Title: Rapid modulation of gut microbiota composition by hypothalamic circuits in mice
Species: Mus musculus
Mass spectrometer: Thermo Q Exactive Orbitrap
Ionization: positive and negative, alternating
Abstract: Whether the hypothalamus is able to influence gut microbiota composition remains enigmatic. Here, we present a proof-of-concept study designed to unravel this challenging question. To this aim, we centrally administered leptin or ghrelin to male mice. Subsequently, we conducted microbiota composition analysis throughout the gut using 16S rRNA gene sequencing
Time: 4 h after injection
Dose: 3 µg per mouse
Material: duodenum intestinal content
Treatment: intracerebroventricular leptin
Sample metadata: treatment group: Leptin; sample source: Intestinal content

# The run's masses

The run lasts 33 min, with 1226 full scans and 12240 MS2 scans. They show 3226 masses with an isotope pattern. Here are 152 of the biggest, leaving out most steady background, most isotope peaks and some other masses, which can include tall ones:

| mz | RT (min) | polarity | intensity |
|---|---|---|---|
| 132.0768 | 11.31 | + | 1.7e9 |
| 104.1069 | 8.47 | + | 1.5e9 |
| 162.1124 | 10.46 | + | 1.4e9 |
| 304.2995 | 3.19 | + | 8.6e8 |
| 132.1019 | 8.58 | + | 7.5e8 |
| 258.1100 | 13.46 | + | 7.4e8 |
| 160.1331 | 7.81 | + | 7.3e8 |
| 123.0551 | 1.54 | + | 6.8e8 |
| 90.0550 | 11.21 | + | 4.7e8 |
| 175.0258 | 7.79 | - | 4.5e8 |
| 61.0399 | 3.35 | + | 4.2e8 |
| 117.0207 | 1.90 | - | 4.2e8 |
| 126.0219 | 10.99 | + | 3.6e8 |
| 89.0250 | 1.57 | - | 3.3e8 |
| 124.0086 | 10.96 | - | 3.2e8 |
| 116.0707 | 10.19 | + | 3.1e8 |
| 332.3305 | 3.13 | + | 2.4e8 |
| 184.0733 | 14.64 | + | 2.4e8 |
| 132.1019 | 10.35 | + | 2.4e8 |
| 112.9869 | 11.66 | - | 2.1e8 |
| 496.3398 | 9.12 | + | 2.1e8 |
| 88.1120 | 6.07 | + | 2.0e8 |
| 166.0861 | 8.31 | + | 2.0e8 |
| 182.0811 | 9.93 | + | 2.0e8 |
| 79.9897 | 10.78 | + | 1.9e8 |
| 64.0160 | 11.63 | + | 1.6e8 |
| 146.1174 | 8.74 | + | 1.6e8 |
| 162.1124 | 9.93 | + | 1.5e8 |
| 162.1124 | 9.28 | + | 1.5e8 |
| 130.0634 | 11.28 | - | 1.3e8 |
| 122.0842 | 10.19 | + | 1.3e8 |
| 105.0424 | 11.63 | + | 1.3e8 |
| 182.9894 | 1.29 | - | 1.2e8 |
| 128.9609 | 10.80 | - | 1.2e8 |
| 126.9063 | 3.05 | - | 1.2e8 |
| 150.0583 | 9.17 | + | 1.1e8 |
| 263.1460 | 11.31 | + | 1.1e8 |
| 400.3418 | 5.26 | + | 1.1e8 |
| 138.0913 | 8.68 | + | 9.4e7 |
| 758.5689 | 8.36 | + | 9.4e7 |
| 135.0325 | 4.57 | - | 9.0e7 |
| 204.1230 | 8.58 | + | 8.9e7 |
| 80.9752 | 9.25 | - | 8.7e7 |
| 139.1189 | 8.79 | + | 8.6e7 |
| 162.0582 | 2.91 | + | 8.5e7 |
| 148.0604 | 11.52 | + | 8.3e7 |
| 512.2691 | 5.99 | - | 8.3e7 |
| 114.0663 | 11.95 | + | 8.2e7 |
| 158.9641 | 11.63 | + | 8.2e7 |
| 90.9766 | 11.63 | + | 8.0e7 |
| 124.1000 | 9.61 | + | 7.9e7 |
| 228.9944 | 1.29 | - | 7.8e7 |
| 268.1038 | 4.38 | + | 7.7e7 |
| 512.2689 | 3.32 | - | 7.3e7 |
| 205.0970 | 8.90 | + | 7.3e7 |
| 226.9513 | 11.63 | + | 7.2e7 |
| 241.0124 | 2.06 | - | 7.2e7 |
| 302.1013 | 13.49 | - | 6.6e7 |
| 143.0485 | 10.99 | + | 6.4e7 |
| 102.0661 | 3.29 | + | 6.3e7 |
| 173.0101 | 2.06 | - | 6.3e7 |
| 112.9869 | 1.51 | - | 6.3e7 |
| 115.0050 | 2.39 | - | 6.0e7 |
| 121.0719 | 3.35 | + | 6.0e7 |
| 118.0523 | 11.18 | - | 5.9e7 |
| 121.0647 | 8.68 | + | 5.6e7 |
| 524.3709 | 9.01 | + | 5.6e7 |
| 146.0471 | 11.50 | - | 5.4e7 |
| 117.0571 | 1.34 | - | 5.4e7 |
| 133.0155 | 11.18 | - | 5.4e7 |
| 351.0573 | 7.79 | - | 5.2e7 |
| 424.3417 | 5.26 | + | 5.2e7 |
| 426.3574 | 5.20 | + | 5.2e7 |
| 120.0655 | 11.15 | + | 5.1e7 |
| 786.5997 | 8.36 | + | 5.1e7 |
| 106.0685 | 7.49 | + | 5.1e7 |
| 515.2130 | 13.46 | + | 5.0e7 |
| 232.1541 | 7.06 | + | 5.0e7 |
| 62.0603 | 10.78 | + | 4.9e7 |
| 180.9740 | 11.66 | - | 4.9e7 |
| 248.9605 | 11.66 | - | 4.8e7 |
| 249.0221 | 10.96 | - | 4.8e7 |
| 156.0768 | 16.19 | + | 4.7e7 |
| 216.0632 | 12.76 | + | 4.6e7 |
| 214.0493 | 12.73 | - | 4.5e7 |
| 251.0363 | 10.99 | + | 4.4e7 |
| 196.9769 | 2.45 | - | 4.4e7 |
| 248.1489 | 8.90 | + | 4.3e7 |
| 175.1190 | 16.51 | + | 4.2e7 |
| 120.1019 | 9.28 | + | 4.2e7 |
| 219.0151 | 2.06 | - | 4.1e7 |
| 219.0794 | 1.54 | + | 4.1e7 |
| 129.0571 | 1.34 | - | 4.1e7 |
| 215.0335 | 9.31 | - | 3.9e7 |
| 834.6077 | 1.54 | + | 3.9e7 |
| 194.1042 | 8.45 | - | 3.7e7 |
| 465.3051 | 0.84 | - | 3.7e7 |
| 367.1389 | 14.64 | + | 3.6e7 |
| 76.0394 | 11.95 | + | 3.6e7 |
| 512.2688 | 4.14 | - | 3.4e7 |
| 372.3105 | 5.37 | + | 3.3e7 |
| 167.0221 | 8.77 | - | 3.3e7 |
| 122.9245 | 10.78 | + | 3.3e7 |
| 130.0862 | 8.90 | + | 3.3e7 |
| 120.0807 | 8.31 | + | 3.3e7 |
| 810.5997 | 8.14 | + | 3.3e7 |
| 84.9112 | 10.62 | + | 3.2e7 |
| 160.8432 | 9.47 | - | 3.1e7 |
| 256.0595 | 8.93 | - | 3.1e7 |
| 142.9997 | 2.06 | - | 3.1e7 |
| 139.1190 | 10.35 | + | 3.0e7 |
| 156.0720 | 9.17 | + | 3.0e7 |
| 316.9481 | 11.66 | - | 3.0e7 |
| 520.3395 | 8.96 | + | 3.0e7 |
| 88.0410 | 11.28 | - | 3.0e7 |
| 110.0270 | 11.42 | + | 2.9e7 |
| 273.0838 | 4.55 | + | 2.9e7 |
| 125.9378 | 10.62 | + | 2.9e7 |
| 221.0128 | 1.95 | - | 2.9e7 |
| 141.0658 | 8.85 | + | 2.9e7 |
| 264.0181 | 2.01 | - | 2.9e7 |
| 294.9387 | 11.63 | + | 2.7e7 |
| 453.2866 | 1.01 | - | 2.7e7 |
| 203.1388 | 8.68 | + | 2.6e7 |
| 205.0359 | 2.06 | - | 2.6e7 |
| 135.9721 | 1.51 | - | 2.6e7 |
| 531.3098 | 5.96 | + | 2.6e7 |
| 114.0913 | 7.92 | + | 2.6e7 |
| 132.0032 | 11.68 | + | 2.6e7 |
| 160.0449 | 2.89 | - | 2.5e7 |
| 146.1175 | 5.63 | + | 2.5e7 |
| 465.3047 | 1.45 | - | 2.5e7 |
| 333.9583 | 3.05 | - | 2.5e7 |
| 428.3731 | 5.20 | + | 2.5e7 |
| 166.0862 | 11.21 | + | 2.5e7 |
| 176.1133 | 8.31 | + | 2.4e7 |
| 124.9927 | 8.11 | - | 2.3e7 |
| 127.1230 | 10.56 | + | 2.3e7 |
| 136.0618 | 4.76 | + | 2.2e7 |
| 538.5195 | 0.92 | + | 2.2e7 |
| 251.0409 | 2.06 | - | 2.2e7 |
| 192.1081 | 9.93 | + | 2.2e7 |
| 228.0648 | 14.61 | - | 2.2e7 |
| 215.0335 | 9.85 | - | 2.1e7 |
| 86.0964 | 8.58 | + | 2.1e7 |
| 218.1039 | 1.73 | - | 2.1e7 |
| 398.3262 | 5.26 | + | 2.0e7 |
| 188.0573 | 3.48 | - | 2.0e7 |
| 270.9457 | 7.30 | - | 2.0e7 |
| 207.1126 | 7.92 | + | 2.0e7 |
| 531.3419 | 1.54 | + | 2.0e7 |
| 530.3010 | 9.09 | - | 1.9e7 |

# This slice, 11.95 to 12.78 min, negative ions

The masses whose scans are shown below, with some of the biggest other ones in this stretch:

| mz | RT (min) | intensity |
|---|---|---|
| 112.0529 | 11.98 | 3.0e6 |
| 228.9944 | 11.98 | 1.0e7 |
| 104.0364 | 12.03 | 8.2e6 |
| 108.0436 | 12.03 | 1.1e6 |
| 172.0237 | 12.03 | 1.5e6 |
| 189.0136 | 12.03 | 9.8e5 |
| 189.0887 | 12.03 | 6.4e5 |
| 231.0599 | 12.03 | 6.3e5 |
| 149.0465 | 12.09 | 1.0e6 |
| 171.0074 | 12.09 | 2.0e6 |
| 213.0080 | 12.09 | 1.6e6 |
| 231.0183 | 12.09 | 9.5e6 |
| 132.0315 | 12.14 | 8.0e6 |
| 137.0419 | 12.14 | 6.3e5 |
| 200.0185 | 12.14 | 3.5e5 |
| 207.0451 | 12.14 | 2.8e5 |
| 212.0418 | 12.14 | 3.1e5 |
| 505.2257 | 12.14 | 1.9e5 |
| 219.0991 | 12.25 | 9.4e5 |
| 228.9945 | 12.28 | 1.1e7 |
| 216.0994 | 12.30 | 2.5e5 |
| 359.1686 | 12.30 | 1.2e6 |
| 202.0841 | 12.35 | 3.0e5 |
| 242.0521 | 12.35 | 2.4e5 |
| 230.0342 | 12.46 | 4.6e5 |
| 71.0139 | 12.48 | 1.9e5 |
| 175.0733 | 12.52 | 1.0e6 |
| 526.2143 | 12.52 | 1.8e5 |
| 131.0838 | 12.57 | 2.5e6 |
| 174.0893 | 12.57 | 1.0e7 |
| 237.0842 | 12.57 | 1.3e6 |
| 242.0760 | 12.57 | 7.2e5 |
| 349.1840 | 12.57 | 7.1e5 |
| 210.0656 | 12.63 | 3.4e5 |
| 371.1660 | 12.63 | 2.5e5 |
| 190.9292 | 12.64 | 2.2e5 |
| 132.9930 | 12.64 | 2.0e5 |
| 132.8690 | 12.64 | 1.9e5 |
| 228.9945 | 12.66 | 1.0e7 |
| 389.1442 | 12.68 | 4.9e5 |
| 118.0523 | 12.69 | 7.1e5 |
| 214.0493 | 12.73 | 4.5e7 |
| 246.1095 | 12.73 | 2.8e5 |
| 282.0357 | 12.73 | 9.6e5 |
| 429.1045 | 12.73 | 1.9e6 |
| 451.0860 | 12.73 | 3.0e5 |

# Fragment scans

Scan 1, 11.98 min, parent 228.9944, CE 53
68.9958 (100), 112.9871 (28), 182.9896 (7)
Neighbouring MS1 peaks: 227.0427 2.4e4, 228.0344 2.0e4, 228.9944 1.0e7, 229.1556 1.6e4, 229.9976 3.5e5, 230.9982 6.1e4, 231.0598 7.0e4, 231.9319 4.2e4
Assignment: Best ion formula, uncertain: C4H3F6O4-. (p = 0.84).
Peak formulas, by exact mass: 182.9896 C3HF6O2- loss of CH2O2; 68.9958 CF3- loss of C3H3F3O4

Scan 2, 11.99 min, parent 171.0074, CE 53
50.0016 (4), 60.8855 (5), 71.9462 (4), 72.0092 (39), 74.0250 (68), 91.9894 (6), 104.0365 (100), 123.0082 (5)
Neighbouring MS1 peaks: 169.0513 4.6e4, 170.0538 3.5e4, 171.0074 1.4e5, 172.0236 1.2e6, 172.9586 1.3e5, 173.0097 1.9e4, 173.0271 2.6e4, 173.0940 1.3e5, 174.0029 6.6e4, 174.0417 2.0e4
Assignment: Small ions: 74.0250 C2H4NO2-.

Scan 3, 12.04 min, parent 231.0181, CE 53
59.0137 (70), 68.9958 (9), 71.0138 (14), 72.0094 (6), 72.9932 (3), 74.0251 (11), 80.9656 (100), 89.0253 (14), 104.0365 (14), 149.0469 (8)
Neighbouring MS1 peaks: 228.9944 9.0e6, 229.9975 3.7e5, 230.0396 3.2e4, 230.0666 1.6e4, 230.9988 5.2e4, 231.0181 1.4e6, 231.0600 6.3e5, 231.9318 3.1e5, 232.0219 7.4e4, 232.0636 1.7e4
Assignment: Candidate ion formulas, none certain: C5H11O8S-, score 0.80. If right, neutral C5H12O8S, [M-H]-. If C5H11O8S-: fragments: 89.0253 C3H5O3-, 80.9656 HO3S-, 71.0138 C3H3O2-, 59.0137 C2H3O2-.

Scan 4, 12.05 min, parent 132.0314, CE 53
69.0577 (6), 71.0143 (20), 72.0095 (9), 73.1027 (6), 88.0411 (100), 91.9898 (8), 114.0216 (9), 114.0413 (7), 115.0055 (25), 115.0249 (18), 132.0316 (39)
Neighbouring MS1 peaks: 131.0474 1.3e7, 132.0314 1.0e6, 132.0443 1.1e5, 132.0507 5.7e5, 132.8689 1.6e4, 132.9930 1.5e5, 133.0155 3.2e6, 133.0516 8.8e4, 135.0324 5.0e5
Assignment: Neutral losses: NH3 to 115.0055, CO2 to 88.0411. Small ions: 72.0095 C2H2NO2-, 71.0143 C3H3O2-.

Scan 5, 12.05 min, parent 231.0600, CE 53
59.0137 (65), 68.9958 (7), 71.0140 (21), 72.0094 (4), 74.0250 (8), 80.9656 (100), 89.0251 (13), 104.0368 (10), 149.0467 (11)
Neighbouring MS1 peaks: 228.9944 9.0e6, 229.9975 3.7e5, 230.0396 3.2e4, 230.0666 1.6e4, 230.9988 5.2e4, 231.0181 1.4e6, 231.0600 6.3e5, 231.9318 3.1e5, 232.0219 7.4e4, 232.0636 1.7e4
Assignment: Small ions: 149.0467 C6H5N4O-, 74.0250 C2H4NO2-, 71.0140 C3H3O2-, 59.0137 C2H3O2-. The spectrum may be mixed.

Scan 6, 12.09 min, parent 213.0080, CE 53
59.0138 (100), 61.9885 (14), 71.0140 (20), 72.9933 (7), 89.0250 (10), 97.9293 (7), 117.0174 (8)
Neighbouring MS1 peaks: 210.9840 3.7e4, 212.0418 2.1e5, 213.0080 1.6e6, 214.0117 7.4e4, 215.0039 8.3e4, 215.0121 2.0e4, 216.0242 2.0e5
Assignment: Candidate ion formulas, none certain: C5H9O7S-, score 0.30. Small ions: 89.0250 C3H5O3-, 72.9933 C2HO3-, 71.0140 C3H3O2-, 59.0138 C2H3O2-.

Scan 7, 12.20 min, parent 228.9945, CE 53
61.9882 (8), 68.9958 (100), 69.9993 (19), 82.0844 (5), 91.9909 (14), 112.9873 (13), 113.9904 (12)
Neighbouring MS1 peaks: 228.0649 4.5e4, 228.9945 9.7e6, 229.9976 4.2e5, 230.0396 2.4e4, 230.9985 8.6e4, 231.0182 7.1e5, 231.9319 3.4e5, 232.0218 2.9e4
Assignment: Best ion formula, uncertain: C4H3F6O4-. A better scan would help confirm this. (p = 0.83).
Peak formulas, by exact mass: 68.9958 CF3- loss of C3H3F3O4

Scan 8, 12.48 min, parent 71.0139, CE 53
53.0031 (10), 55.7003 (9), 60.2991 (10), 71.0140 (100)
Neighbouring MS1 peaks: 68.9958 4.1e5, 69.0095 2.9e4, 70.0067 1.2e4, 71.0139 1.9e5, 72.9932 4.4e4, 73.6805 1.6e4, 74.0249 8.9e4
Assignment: Best ion formula, uncertain: C3H3O2-. May be an in-source fragment.

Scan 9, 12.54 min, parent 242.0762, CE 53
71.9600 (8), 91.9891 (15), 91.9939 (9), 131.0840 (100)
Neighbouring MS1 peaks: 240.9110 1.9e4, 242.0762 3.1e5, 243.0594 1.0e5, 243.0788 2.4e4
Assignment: Best ion formula, uncertain: C7H13N3NaO5-. This ion alone may not settle the call.

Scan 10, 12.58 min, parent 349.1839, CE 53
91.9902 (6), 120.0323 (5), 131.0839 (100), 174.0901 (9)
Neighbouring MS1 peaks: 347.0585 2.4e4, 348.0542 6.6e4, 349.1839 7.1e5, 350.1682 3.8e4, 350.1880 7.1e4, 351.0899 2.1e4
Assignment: Best ion formula, uncertain: C12H25N6O6-.

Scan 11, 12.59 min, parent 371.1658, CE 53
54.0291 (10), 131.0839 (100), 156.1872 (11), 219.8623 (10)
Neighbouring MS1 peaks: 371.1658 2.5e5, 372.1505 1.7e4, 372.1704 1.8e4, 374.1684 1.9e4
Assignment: Best ion formula, uncertain: C12H24N6NaO6-. This ion alone may not settle the call. (p = 0.85)

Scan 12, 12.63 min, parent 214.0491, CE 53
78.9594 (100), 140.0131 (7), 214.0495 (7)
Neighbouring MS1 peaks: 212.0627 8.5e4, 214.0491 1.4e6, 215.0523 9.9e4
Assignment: Likely glycerol-3-phosphoethanolamine, NCCOP(=O)(O)OCC(O)CO (C5H14NO6P, [M-H]-). (p = 0.77). Class: Glycerophospholipids.
Peak formulas, by exact mass: 214.0495 C5H13NO6P- precursor; 78.9594 O3P- metaphosphate
Candidates for C5H14NO6P [M-H]-, with the chance of each: glycerol-3-phosphoethanolamine, NCCOP(=O)(O)OCC(O)CO: 0.77; NCCOP(=O)(O)OC(CO)CO (in silico): 0.03; not listed: 0.20

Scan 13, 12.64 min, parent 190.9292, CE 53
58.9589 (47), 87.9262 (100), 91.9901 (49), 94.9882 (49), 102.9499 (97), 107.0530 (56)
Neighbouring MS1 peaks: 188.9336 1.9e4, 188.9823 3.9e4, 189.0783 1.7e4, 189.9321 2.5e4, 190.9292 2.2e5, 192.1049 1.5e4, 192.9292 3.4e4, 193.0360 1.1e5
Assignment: Likely inorganic or metal-containing ion. (p = 0.80)

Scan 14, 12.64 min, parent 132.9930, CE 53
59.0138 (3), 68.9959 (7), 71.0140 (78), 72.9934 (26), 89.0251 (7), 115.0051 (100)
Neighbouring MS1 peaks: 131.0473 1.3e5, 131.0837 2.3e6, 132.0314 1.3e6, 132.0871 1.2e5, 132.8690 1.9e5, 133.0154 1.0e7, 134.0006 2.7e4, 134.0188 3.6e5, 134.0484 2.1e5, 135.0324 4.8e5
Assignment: Small ions: 71.0140 C3H3O2-. The spectrum may be mixed.

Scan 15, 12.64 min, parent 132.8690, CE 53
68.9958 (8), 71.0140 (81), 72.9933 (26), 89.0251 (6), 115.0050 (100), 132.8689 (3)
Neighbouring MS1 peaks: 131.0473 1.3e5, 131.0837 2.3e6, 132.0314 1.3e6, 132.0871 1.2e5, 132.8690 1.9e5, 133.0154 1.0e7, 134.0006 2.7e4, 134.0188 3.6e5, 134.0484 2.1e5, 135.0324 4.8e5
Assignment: No annotation. The spectrum may be mixed.

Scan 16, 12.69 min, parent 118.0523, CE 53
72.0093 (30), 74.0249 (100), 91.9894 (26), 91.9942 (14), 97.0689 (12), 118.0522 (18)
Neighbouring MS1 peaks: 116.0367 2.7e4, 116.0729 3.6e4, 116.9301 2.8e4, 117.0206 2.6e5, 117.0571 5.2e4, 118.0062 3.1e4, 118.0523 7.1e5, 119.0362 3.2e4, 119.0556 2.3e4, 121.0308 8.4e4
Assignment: Small ions: 74.0249 C2H4NO2-, 72.0093 C2H2NO2-.

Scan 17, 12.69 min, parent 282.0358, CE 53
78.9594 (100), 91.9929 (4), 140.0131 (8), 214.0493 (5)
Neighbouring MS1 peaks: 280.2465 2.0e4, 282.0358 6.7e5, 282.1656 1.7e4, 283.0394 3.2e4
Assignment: Appears at about the same time as scan 12, and the two masses fit one molecule, C5H14NO6P, as [M-H]- there and [M-H+HCOONa]- here. Likely glycerol-3-phosphoethanolamine, NCCOP(=O)(O)OCC(O)CO (C5H14NO6P, [M-H+HCOONa]-). (p = 0.72). Class: Glycerophospholipids. This ion alone may not settle the call.
Peak formulas, by exact mass: 214.0493 C5H13NO6P- loss of CHNaO2; 78.9594 O3P- metaphosphate

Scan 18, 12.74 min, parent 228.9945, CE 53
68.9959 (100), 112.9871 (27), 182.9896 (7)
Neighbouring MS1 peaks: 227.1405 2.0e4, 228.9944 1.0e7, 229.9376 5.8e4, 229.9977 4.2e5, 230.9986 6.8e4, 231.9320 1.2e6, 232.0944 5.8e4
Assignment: Best ion formula, uncertain: C4H3F6O4-. (p = 0.84).
Peak formulas, by exact mass: 182.9896 C3HF6O2- loss of CH2O2; 68.9959 CF3- loss of C3H3F3O4

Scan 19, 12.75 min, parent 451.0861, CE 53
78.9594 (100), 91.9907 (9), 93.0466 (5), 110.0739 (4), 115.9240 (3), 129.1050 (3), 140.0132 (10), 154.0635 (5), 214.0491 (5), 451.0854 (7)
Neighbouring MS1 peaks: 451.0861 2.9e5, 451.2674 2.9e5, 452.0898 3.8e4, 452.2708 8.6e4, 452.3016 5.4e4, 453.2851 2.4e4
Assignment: Elutes with scan 12, and the two masses fit one molecule, C5H14NO6P, as [M-H]- there and [2M+Na-2H]- here. That would make the ion C10H26N2NaO12P2-.
Peak formulas, by exact mass: 451.0854 C10H26N2NaO12P2- precursor; 78.9594 O3P-

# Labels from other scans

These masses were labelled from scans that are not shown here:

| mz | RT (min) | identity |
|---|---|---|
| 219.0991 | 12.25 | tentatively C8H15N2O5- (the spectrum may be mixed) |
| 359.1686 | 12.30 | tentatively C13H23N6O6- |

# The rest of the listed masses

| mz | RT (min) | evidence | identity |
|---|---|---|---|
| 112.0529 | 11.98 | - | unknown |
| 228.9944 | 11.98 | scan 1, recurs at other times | tentatively C4H3F6O4- (perhaps background, or a peak's tail) |
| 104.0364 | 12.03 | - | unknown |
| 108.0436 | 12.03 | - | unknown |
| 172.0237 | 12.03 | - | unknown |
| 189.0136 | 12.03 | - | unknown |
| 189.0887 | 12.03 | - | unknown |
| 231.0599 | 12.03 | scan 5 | unknown |
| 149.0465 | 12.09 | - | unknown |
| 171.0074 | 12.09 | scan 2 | unknown |
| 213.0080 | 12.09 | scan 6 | unknown |
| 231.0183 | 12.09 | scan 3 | unknown |
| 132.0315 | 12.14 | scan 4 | unknown |
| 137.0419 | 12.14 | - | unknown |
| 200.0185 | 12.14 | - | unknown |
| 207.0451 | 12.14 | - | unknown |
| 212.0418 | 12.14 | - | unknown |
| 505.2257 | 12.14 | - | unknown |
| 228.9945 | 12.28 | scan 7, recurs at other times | tentatively C4H3F6O4- (perhaps background, or a peak's tail) |
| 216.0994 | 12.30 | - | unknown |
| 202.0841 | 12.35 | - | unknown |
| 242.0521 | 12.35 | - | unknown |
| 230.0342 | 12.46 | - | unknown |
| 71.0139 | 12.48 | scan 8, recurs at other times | tentatively C3H3O2- (perhaps background, or a peak's tail) |
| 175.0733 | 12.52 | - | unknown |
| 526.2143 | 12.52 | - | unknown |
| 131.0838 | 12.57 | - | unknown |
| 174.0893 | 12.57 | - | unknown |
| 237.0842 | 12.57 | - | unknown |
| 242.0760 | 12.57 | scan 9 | tentatively C7H13N3NaO5- |
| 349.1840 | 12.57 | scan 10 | tentatively C12H25N6O6- |
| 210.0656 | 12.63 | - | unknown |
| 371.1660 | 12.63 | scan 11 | tentatively C12H24N6NaO6- |
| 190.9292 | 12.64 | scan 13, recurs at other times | probably an inorganic or metal-containing ion (perhaps background, or a peak's tail) |
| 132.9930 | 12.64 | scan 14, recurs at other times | unknown (perhaps background, or a peak's tail) |
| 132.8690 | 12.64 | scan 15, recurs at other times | unknown (perhaps background, or a peak's tail) |
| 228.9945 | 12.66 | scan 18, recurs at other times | tentatively C4H3F6O4- (perhaps background, or a peak's tail) |
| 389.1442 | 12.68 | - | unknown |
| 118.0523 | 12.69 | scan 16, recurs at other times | unknown (perhaps background, or a peak's tail) |
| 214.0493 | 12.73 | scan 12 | likely glycerol-3-phosphoethanolamine, C5H14NO6P [M-H]- |
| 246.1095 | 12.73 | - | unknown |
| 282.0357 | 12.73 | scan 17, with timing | probably [M-H+HCOONa]- of the molecule that gives 214.0493 (likely glycerol-3-phosphoethanolamine) |
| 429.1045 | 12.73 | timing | probably [2M-H]- of the molecule that gives 214.0493 (likely glycerol-3-phosphoethanolamine) |
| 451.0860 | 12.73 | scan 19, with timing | probably [2M+Na-2H]- of the molecule that gives 214.0493 (likely glycerol-3-phosphoethanolamine) |

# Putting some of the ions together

- At 12.73 min, 4 masses probably come from one molecule, likely glycerol-3-phosphoethanolamine (C5H14NO6P): 214.0493 [M-H]-, 282.0357 [M-H+HCOONa]-, 429.1045 [2M-H]- and 451.0860 [2M+Na-2H]-.